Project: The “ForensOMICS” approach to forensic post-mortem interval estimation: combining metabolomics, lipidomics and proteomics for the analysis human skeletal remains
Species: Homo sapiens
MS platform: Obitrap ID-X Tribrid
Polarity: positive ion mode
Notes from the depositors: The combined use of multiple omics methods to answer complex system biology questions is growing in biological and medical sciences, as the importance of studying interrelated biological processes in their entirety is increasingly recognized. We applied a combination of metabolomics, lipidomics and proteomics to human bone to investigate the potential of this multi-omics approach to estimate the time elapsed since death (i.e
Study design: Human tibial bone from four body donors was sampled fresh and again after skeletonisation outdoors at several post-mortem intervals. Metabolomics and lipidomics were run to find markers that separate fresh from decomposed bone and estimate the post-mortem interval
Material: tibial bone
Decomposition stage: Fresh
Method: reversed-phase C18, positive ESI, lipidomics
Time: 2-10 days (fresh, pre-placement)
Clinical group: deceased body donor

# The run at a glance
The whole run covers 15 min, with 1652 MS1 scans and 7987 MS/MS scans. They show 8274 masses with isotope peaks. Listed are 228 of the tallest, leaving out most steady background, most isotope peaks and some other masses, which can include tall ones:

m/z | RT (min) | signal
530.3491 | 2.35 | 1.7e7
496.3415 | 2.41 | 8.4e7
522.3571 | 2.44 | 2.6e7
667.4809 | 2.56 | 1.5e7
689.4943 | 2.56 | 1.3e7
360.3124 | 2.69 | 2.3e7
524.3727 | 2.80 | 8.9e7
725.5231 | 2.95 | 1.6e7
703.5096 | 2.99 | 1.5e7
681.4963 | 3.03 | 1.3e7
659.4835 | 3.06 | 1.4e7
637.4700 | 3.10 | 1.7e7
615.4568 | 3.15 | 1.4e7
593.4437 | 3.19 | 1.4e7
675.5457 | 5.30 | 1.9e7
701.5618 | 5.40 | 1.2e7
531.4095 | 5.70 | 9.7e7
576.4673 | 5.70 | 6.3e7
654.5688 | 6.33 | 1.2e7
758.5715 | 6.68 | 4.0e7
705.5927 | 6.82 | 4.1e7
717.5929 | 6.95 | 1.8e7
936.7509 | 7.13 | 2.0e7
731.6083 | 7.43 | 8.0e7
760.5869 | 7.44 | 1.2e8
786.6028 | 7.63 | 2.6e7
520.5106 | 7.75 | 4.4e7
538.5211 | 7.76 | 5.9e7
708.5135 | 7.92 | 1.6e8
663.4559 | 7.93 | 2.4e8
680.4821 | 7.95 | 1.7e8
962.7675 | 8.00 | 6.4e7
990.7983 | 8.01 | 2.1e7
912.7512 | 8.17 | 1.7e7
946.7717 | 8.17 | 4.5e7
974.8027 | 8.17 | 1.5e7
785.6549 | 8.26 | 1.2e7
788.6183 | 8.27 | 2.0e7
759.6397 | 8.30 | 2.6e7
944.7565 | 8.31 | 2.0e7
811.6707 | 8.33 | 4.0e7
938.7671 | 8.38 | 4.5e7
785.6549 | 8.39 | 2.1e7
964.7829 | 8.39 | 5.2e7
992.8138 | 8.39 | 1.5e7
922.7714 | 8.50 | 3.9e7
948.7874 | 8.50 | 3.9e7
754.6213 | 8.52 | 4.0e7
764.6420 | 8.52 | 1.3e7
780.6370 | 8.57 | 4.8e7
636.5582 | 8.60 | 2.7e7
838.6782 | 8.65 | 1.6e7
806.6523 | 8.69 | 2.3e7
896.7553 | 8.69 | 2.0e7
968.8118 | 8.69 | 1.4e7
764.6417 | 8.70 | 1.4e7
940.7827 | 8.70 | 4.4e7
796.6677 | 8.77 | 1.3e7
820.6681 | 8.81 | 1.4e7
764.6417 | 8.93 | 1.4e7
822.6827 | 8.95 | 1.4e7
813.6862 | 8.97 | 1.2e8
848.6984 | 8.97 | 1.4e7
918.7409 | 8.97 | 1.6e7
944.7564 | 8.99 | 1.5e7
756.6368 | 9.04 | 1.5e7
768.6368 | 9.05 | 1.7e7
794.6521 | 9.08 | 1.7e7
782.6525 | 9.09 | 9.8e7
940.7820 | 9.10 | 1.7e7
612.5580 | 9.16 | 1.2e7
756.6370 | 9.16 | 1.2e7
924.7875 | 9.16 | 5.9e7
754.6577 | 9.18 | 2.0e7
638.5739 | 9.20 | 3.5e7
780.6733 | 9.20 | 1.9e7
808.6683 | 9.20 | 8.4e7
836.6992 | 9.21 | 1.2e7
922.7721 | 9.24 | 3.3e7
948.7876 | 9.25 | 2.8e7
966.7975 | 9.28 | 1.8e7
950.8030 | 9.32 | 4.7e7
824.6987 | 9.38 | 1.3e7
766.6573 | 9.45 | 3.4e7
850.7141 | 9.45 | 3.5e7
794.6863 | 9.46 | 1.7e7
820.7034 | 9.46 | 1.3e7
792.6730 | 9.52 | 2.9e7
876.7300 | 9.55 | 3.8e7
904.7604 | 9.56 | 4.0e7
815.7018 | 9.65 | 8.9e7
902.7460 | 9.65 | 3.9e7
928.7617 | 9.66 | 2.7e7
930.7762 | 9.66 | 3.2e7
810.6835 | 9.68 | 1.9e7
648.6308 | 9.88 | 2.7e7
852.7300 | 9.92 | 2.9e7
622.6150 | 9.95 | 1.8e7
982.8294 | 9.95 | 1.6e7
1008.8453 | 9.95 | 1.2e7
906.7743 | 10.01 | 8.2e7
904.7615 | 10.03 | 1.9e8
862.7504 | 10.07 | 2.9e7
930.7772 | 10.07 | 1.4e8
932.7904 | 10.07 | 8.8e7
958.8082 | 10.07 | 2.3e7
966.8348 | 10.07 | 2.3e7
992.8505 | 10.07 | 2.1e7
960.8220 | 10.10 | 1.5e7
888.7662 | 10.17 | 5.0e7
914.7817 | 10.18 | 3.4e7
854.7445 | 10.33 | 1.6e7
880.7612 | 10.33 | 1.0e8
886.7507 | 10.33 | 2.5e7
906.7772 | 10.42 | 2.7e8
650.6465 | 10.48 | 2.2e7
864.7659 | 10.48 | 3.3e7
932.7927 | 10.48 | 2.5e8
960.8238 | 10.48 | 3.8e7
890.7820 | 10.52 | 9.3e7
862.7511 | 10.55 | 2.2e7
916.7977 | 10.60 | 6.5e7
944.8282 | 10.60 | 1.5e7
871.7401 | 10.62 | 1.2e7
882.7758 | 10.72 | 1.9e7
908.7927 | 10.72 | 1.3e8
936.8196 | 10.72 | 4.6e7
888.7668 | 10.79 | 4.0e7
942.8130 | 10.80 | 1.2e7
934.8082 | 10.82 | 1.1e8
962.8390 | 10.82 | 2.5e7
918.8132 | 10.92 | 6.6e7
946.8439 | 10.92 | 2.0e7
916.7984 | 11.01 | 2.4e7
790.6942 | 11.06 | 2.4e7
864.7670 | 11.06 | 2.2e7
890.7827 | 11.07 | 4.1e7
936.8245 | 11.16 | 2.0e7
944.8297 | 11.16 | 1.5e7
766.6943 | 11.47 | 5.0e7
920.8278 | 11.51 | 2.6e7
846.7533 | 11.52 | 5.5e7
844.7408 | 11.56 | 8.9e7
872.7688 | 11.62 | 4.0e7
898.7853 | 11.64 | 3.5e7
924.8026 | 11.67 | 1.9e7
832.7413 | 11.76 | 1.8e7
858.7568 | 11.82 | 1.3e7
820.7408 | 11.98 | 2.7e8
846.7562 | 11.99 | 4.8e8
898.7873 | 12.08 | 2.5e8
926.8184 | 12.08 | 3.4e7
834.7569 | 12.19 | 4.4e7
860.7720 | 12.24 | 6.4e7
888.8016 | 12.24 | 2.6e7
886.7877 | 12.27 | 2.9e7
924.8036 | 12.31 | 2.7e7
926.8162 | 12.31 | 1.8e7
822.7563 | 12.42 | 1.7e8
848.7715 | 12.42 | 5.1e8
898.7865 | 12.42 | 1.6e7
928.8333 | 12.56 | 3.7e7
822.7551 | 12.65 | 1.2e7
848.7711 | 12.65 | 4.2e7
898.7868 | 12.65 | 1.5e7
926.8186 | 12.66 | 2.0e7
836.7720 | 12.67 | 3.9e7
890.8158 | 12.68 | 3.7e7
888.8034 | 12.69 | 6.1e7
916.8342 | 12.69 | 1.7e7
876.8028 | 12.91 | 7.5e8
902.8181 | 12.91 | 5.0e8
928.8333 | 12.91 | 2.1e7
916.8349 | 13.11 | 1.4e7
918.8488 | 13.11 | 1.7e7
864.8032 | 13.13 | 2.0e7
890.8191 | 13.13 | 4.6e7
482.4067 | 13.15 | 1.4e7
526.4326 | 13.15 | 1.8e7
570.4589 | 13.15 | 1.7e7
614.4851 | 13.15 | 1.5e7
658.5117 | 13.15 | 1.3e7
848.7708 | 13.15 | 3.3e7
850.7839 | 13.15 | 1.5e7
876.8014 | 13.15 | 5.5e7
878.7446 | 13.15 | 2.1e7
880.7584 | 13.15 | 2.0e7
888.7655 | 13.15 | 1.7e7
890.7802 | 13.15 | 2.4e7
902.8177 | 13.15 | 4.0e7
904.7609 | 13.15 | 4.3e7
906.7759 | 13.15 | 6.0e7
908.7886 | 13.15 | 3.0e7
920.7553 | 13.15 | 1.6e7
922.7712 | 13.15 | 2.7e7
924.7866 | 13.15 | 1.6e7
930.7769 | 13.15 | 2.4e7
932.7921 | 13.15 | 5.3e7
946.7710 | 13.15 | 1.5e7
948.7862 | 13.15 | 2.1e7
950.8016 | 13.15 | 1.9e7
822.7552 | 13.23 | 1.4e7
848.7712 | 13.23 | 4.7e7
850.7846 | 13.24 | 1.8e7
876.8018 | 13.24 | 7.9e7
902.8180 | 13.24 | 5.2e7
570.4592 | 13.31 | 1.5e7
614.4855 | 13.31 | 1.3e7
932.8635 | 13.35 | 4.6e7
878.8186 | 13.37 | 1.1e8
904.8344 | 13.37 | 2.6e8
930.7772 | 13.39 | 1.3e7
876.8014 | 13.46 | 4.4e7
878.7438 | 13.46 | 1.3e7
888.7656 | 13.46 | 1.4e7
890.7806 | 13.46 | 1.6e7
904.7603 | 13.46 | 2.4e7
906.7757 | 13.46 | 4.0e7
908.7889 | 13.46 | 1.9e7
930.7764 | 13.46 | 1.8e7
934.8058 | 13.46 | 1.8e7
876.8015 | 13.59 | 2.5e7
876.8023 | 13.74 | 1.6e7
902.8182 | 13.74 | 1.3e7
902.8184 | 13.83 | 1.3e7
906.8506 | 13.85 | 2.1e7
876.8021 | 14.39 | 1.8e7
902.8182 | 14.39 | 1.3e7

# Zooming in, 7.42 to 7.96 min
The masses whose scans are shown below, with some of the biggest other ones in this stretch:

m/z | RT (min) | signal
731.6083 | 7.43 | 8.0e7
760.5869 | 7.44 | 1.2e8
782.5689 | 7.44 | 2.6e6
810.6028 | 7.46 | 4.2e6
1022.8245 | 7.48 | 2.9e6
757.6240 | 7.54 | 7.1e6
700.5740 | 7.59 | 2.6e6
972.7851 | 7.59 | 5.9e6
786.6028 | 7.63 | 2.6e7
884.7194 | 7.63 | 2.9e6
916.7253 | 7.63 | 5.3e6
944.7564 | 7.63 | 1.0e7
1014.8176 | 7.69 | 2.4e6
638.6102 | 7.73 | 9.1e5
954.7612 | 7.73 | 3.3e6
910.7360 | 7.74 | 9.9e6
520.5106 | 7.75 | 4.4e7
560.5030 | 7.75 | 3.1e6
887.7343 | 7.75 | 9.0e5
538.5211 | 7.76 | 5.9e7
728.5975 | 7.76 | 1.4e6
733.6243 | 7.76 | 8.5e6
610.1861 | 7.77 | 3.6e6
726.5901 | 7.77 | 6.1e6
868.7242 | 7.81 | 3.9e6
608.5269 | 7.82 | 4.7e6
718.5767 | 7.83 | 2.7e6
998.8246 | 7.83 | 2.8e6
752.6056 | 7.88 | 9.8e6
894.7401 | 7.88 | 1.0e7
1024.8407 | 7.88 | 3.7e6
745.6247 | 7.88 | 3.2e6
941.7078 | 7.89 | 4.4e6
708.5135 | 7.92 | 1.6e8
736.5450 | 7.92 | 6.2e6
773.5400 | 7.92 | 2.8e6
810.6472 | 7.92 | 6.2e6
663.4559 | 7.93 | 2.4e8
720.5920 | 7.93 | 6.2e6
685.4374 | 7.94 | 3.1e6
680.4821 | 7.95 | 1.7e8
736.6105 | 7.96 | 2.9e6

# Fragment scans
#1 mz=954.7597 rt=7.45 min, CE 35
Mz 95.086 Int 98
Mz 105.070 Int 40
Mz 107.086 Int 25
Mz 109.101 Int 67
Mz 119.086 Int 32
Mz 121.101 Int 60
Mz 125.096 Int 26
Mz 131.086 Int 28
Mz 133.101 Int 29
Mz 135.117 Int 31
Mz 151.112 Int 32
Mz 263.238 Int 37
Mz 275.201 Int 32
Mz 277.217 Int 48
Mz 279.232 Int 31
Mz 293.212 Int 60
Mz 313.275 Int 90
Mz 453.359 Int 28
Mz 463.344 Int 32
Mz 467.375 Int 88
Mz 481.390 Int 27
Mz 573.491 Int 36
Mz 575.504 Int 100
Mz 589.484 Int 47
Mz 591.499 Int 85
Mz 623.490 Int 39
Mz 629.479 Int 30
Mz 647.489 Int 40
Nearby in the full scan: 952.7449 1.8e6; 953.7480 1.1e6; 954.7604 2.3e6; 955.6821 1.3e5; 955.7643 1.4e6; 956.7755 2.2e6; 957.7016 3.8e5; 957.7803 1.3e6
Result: Fragments with one fitting formula: 151.112 C10H15O+, 133.101 C10H13+, 131.086 C10H11+, 125.096 C8H13O+, 119.086 C9H11+, 109.101 C8H13+, 107.086 C8H11+, 105.070 C8H9+, 95.086 C7H11+.

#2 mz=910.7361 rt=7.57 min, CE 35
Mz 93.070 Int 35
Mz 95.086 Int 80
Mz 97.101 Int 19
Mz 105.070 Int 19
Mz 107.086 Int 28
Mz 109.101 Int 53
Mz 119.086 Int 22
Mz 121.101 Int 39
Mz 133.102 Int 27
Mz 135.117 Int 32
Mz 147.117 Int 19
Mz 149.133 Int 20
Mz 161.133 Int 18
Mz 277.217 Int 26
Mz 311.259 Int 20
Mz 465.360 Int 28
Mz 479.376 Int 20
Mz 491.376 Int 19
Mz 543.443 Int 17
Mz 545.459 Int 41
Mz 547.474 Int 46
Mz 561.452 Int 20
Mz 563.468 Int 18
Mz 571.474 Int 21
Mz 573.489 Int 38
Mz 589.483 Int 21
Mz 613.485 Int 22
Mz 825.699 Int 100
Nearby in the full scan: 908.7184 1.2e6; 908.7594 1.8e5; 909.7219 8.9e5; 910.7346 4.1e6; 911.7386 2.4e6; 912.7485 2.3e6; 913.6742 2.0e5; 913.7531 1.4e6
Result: Fragments with one fitting formula: 161.133 C12H17+, 149.133 C11H17+, 147.117 C11H15+, 133.102 C10H13+, 119.086 C9H11+, 109.101 C8H13+, 107.086 C8H11+, 105.070 C8H9+, 97.101 C7H13+, 95.086 C7H11+, 93.070 C7H9+.

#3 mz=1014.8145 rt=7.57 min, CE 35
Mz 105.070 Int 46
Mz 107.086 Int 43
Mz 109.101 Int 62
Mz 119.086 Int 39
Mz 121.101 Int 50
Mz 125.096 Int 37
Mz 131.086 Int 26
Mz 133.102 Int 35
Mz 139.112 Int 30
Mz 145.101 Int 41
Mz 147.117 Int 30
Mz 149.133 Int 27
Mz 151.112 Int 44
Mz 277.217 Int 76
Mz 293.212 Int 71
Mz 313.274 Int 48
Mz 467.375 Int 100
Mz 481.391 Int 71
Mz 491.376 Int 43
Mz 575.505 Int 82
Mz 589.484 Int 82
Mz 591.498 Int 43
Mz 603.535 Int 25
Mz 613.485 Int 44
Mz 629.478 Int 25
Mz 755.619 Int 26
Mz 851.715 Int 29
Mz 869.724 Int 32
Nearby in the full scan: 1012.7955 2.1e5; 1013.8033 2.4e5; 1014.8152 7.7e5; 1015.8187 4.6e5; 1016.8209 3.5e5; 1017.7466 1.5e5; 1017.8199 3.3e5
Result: Tentative composition C65H108NO7+. Another ion of the same compound would help confirm this.
Peak formulas, by exact mass:
m/z 105.070 C8H9+
m/z 107.086 C8H11+
m/z 109.101 C8H13+
m/z 119.086 C9H11+
m/z 125.096 C8H13O+
m/z 131.086 C10H11+
m/z 133.102 C10H13+
m/z 139.112 C9H15O+
m/z 145.101 C11H13+
m/z 147.117 C11H15+
m/z 149.133 C11H17+
m/z 151.112 C10H15O+
m/z 277.217 C18H29O2+
m/z 293.212 C18H29O3+
m/z 313.274 C19H37O3+
m/z 467.375 C28H51O5+
m/z 575.505 C37H67O4+
m/z 589.484 C37H65O5+
m/z 591.498 C37H67O5+
m/z 603.535 C39H71O4+
m/z 629.478 C39H65O6+
m/z 755.619 C48H83O6+
m/z 851.715 C55H95O6+
m/z 869.724 C55H97O7+

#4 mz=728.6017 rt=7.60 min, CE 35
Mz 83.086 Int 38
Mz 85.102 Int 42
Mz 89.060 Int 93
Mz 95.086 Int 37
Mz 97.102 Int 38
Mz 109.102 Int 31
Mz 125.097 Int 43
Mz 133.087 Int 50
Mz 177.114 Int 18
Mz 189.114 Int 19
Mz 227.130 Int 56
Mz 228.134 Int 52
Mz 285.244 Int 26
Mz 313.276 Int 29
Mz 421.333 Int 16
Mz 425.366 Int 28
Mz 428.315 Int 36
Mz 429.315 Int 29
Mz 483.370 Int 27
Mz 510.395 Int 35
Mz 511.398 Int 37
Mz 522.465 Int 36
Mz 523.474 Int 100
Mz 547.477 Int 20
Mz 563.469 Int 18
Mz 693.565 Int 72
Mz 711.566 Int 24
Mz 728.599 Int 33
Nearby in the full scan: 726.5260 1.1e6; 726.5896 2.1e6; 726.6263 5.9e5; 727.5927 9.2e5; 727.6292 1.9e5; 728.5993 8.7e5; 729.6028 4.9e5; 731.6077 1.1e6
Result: Neutral losses: H2O + NH3 to 693.565. Fragments with one fitting formula: 95.086 C7H11+, 89.060 C4H9O2+, 85.102 C6H13+, 83.086 C6H11+. Often a marker: 89.060 (polyethylene glycol unit); isomers are possible.

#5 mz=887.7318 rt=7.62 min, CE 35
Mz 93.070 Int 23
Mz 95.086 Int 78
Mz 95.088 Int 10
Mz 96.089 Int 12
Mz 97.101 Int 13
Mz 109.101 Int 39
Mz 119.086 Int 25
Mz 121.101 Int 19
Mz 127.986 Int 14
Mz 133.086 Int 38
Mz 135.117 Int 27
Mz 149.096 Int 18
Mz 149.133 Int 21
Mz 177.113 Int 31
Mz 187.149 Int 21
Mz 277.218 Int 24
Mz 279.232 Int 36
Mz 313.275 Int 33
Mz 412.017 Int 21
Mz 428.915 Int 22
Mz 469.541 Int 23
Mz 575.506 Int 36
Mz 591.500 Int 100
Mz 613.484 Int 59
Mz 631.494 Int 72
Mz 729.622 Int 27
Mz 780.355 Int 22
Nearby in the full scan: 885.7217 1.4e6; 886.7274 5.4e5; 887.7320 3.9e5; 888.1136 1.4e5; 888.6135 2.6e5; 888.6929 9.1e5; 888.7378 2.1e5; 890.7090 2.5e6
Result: Fragments with one fitting formula: 149.133 C11H17+, 133.086 C6H13O3+, 119.086 C9H11+, 109.101 C8H13+, 97.101 C7H13+, 95.086 C7H11+, 93.070 C7H9+. Often a marker: 133.086 (polyethylene glycol unit); isomers are possible.

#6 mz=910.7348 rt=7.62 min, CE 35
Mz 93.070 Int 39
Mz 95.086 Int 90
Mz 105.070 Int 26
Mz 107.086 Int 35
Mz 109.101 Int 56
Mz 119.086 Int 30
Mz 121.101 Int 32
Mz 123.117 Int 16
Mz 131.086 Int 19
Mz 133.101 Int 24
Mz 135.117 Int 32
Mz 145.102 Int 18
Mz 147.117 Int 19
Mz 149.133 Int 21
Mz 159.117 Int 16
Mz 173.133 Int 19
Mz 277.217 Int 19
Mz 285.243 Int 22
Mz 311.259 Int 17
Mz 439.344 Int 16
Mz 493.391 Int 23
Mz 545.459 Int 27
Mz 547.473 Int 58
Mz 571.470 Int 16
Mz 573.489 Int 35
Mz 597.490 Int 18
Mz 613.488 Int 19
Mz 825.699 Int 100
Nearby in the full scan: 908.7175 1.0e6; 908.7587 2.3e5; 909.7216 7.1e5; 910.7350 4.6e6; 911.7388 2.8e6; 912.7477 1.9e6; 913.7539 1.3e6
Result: Fragments with one fitting formula: 173.133 C13H17+, 159.117 C12H15+, 149.133 C11H17+, 147.117 C11H15+, 145.102 C11H13+, 133.101 C10H13+, 131.086 C10H11+, 123.117 C9H15+, 119.086 C9H11+, 109.101 C8H13+, 107.086 C8H11+, 105.070 C8H9+, 95.086 C7H11+, 93.070 C7H9+.

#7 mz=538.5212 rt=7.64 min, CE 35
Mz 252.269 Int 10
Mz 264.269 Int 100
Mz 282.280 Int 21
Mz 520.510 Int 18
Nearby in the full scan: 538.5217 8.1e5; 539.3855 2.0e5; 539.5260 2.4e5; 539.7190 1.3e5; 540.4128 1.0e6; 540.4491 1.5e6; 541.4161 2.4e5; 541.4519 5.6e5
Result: ceramide; Cer 18:1;O2/16:0; C34H67NO3; [M+H]+.
Peak formulas, by exact mass:
m/z 252.269 C17H34N+
m/z 264.269 C18H34N+
m/z 282.280 C18H36NO+
m/z 520.510 C34H66NO2+ loss of H2O

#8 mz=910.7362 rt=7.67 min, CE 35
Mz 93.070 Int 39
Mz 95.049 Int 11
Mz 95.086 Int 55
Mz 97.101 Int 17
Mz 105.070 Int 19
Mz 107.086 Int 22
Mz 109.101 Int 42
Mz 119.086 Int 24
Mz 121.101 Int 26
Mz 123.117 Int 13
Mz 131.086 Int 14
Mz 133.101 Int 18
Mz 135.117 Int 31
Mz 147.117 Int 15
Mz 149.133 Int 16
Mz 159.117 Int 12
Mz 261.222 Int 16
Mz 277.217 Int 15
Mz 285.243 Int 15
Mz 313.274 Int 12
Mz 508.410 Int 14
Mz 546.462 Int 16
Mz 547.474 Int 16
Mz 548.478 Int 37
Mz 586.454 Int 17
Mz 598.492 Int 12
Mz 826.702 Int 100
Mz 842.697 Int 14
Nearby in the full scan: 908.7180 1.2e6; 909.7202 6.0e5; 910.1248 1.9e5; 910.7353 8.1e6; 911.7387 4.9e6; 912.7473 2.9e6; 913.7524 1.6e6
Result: Fragments with one fitting formula: 159.117 C12H15+, 149.133 C11H17+, 147.117 C11H15+, 133.101 C10H13+, 131.086 C10H11+, 123.117 C9H15+, 119.086 C9H11+, 109.101 C8H13+, 107.086 C8H11+, 105.070 C8H9+, 97.101 C7H13+, 95.086 C7H11+, 95.049 C6H7O+, 93.070 C7H9+.

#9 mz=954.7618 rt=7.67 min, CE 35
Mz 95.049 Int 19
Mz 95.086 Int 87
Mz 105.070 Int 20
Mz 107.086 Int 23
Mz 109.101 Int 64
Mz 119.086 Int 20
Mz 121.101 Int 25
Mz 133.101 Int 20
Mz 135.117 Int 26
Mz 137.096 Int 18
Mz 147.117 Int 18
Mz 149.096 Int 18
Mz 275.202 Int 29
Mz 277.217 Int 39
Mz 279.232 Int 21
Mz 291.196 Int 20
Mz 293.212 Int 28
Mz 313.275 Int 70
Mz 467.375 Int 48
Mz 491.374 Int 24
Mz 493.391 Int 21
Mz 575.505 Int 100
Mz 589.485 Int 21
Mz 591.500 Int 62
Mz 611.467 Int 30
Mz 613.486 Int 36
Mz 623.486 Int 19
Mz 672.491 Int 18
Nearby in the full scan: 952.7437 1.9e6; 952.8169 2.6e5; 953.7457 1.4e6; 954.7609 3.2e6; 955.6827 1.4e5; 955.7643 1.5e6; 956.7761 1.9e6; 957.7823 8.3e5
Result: Tentative composition C62H100NO6+. This scan alone may not settle the call.
Peak formulas, by exact mass:
m/z 95.049 C6H7O+
m/z 95.086 C7H11+
m/z 105.070 C8H9+
m/z 107.086 C8H11+
m/z 109.101 C8H13+
m/z 119.086 C9H11+
m/z 133.101 C10H13+
m/z 137.096 C9H13O+
m/z 147.117 C11H15+
m/z 149.096 C10H13O+
m/z 275.202 C18H27O2+
m/z 277.217 C18H29O2+
m/z 279.232 C18H31O2+
m/z 291.196 C18H27O3+
m/z 293.212 C18H29O3+
m/z 313.275 C19H37O3+
m/z 491.374 C30H51O5+
m/z 575.505 C37H67O4+
m/z 589.485 C37H65O5+
m/z 591.500 C37H67O5+
m/z 611.467 C39H63O5+
m/z 613.486 C42H63NO2+•
m/z 623.486 C44H63O2+

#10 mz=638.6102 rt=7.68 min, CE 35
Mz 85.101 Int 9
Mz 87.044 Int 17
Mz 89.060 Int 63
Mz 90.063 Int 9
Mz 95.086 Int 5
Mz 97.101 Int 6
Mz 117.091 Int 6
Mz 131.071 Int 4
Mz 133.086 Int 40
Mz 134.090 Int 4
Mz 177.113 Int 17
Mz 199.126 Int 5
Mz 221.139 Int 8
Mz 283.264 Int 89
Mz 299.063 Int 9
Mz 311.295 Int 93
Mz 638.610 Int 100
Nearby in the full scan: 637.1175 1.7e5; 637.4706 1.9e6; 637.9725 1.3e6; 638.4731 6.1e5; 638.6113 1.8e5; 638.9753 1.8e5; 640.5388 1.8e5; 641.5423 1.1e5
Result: Composition C40H80NO4+; not identified further. This scan alone may not settle the call. The spectrum may be mixed.
Peak formulas, by exact mass:
m/z 85.101 C6H13+
m/z 87.044 C4H7O2+
m/z 95.086 C7H11+
m/z 97.101 C7H13+
m/z 117.091 C6H13O2+
m/z 131.071 C6H11O3+
m/z 283.264 C18H35O2+
m/z 311.295 C20H39O2+
m/z 638.610 C40H80NO4+ (precursor)

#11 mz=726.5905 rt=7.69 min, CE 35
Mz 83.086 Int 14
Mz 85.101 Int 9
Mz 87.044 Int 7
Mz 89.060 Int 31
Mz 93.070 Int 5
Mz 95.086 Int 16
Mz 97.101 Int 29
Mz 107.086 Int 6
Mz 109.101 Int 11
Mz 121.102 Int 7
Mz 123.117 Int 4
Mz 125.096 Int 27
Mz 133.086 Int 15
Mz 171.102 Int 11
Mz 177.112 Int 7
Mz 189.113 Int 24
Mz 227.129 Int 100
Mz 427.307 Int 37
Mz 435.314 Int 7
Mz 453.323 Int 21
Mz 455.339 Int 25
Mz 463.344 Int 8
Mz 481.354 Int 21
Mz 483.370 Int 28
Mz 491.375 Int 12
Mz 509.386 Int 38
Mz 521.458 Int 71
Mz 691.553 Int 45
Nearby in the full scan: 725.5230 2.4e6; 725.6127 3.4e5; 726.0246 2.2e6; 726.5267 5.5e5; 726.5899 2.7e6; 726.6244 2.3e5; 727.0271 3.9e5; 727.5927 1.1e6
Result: Tentative composition C42H80NO8+. The spectrum may be mixed.
Peak formulas, by exact mass:
m/z 83.086 C6H11+
m/z 85.101 C6H13+
m/z 87.044 C4H7O2+
m/z 93.070 C7H9+
m/z 95.086 C7H11+
m/z 97.101 C7H13+
m/z 107.086 C8H11+
m/z 109.101 C8H13+
m/z 123.117 C9H15+
m/z 125.096 C8H13O+
m/z 171.102 C9H15O3+
m/z 189.113 C9H17O4+
m/z 227.129 C12H19O4+
m/z 427.307 C24H43O6+
m/z 453.323 C26H45O6+
m/z 455.339 C26H47O6+
m/z 481.354 C28H49O6+
m/z 483.370 C28H51O6+
m/z 509.386 C30H53O6+
m/z 521.458 C33H61O4+
m/z 691.553 C42H75O7+ loss of H2O + NH3

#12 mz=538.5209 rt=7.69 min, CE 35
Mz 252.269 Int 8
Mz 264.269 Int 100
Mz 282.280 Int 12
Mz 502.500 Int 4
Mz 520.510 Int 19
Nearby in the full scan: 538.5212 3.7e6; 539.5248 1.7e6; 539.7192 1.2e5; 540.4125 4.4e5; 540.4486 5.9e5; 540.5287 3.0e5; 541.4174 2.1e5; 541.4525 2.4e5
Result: ceramide; Cer 18:1;O2/16:0; C34H67NO3; [M+H]+.
Peak formulas, by exact mass:
m/z 252.269 C17H34N+
m/z 264.269 C18H34N+
m/z 282.280 C18H36NO+
m/z 502.500 C34H64NO+ loss of 2 H2O
m/z 520.510 C34H66NO2+ loss of H2O

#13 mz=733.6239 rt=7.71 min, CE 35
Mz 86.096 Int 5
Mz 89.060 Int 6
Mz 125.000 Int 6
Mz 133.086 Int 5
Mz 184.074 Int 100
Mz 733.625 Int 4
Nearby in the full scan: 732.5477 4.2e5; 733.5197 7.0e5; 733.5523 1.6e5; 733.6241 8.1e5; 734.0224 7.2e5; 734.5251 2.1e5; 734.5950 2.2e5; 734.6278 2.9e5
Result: C41H86N2O6P+; most likely C41H85N2O6P as [M+H]+. No structure assigned. Class: Sphingolipids.
Peak formulas, by exact mass:
m/z 86.096 C5H12N+
m/z 125.000 C2H6O4P+
m/z 184.074 C5H15NO4P+
m/z 733.625 C41H86N2O6P+ (precursor)

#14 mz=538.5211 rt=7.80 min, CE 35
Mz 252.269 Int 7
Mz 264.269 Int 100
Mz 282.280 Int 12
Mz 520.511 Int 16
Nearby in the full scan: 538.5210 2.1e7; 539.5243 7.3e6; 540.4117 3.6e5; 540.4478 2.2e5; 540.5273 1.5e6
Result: The fragments point to ceramide: Cer 18:1;O2/16:0, C34H67NO3, [M+H]+.
Peak formulas, by exact mass:
m/z 252.269 C17H34N+
m/z 264.269 C18H34N+
m/z 282.280 C18H36NO+
m/z 520.511 C34H66NO2+ loss of H2O

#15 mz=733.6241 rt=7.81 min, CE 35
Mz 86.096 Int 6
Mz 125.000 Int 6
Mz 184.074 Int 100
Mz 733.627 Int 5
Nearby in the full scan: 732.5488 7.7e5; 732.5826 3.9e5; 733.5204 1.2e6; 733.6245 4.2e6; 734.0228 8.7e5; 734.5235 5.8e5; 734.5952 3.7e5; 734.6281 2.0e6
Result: Fragments are those of a sphingomyelin. Mass fits SM 36:0;O2, C41H85N2O6P, as [M+H]+. Sum composition; the individual chains are not resolved.
Peak formulas, by exact mass:
m/z 86.096 C5H12N+
m/z 125.000 C2H6O4P+
m/z 184.074 C5H15NO4P+
m/z 733.627 C41H86N2O6P+ (precursor)

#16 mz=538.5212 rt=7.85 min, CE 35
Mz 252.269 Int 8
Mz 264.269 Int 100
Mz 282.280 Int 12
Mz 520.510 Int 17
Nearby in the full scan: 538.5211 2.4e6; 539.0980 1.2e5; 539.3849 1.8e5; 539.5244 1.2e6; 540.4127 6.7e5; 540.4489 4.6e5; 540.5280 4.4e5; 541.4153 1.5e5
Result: [M+H]+ of Cer 18:1;O2/16:0, C34H67NO3 (rule-based lipid annotation).
Peak formulas, by exact mass:
m/z 252.269 C17H34N+
m/z 264.269 C18H34N+
m/z 282.280 C18H36NO+
m/z 520.510 C34H66NO2+ loss of H2O

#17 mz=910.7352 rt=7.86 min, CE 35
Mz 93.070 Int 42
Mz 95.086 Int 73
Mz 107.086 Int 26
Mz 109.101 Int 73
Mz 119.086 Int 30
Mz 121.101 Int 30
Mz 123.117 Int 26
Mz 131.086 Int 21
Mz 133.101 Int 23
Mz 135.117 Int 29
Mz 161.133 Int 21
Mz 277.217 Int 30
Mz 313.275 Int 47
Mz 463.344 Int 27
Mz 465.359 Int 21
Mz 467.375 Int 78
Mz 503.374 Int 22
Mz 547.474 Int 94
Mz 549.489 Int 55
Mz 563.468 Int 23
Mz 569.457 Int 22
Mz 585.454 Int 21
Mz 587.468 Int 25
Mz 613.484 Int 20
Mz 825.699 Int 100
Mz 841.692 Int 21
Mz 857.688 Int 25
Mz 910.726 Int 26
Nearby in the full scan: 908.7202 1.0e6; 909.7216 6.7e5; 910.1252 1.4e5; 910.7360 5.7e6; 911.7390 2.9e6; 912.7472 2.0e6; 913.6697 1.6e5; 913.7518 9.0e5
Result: Fragments with one fitting formula: 161.133 C12H17+, 133.101 C10H13+, 131.086 C10H11+, 123.117 C9H15+, 119.086 C9H11+, 109.101 C8H13+, 107.086 C8H11+, 95.086 C7H11+, 93.070 C7H9+.

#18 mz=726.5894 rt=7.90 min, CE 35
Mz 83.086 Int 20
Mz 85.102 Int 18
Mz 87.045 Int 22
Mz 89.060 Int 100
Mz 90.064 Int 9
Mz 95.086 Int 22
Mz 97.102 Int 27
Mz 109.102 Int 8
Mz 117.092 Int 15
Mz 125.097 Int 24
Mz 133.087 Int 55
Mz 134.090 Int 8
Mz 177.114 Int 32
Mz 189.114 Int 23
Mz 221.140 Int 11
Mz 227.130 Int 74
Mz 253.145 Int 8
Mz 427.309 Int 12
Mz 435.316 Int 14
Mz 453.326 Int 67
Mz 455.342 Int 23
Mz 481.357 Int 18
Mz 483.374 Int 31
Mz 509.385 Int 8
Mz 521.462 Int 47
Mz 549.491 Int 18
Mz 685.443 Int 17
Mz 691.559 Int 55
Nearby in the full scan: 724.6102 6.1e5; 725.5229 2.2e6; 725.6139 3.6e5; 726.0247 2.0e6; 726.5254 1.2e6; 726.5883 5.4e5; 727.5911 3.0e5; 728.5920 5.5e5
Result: Tentative composition C42H80NO8+. The spectrum may be mixed.

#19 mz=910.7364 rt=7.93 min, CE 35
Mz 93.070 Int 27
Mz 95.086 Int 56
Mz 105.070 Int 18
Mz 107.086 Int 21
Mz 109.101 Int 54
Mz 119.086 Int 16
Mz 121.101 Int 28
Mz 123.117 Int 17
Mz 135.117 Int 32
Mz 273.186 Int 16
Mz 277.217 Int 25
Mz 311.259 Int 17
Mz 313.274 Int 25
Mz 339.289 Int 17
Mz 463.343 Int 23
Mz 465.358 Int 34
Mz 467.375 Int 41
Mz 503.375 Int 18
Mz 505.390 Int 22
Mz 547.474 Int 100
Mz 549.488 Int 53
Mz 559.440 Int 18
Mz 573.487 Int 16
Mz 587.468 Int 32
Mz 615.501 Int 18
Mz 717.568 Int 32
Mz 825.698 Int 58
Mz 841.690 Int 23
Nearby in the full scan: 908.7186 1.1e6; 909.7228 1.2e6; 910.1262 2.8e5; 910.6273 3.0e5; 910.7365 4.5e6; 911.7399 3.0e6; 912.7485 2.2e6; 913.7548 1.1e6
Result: Fragments with one fitting formula: 123.117 C9H15+, 119.086 C9H11+, 109.101 C8H13+, 107.086 C8H11+, 105.070 C8H9+, 95.086 C7H11+, 93.070 C7H9+.

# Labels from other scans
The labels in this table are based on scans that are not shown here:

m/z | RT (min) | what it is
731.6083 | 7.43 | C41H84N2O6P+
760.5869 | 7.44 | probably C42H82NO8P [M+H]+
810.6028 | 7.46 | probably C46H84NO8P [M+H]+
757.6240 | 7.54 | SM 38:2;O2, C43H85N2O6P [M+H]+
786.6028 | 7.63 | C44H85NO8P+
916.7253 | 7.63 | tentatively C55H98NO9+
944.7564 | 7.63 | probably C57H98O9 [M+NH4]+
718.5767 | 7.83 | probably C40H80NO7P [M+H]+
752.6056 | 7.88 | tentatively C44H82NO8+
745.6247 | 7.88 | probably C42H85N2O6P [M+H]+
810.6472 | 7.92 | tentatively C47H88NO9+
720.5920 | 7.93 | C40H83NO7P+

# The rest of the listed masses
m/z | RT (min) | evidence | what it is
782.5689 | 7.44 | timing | probably [M+Na]+ of the molecule that gives 760.5869 (C42H82NO8P)
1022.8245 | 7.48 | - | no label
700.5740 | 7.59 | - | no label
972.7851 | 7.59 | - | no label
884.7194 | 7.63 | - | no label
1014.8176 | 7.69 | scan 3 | tentatively C65H108NO7+
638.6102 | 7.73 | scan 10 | probably C40H80NO4+ (the spectrum may be mixed)
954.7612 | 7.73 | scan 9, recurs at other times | tentatively C62H100NO6+ (perhaps background, or a peak's tail)
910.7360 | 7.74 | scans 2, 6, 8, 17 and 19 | no label
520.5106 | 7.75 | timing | probably [M+H-H2O]+ of the molecule that gives 538.5211 (Cer 18:1;O2/16:0)
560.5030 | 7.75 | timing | probably [M+Na]+ of the molecule that gives 538.5211 (Cer 18:1;O2/16:0)
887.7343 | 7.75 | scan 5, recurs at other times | no label (perhaps background, or a peak's tail)
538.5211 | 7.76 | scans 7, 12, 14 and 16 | Cer 18:1;O2/16:0, C34H67NO3 [M+H]+
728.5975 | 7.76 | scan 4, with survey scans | probably an isotope peak of 726.5901
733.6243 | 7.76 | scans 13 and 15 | SM 36:0;O2, C41H85N2O6P [M+H]+
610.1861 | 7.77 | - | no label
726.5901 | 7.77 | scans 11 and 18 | tentatively C42H80NO8+ (the spectrum may be mixed)
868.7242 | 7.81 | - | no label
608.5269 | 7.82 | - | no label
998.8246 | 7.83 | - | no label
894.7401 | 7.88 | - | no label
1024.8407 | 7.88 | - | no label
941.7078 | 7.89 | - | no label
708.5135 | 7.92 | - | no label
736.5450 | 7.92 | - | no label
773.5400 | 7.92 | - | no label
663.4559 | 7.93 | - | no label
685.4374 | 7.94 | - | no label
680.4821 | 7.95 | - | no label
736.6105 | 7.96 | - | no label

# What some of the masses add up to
- At 7.44 min, 2 masses probably come from one molecule, C42H82NO8P: 760.5869 [M+H]+ and 782.5689 [M+Na]+.
- At 7.76 min, 3 masses probably come from one molecule, Cer 18:1;O2/16:0 (C34H67NO3): 538.5211 [M+H]+, 560.5030 [M+Na]+ and 520.5106 [M+H-H2O]+.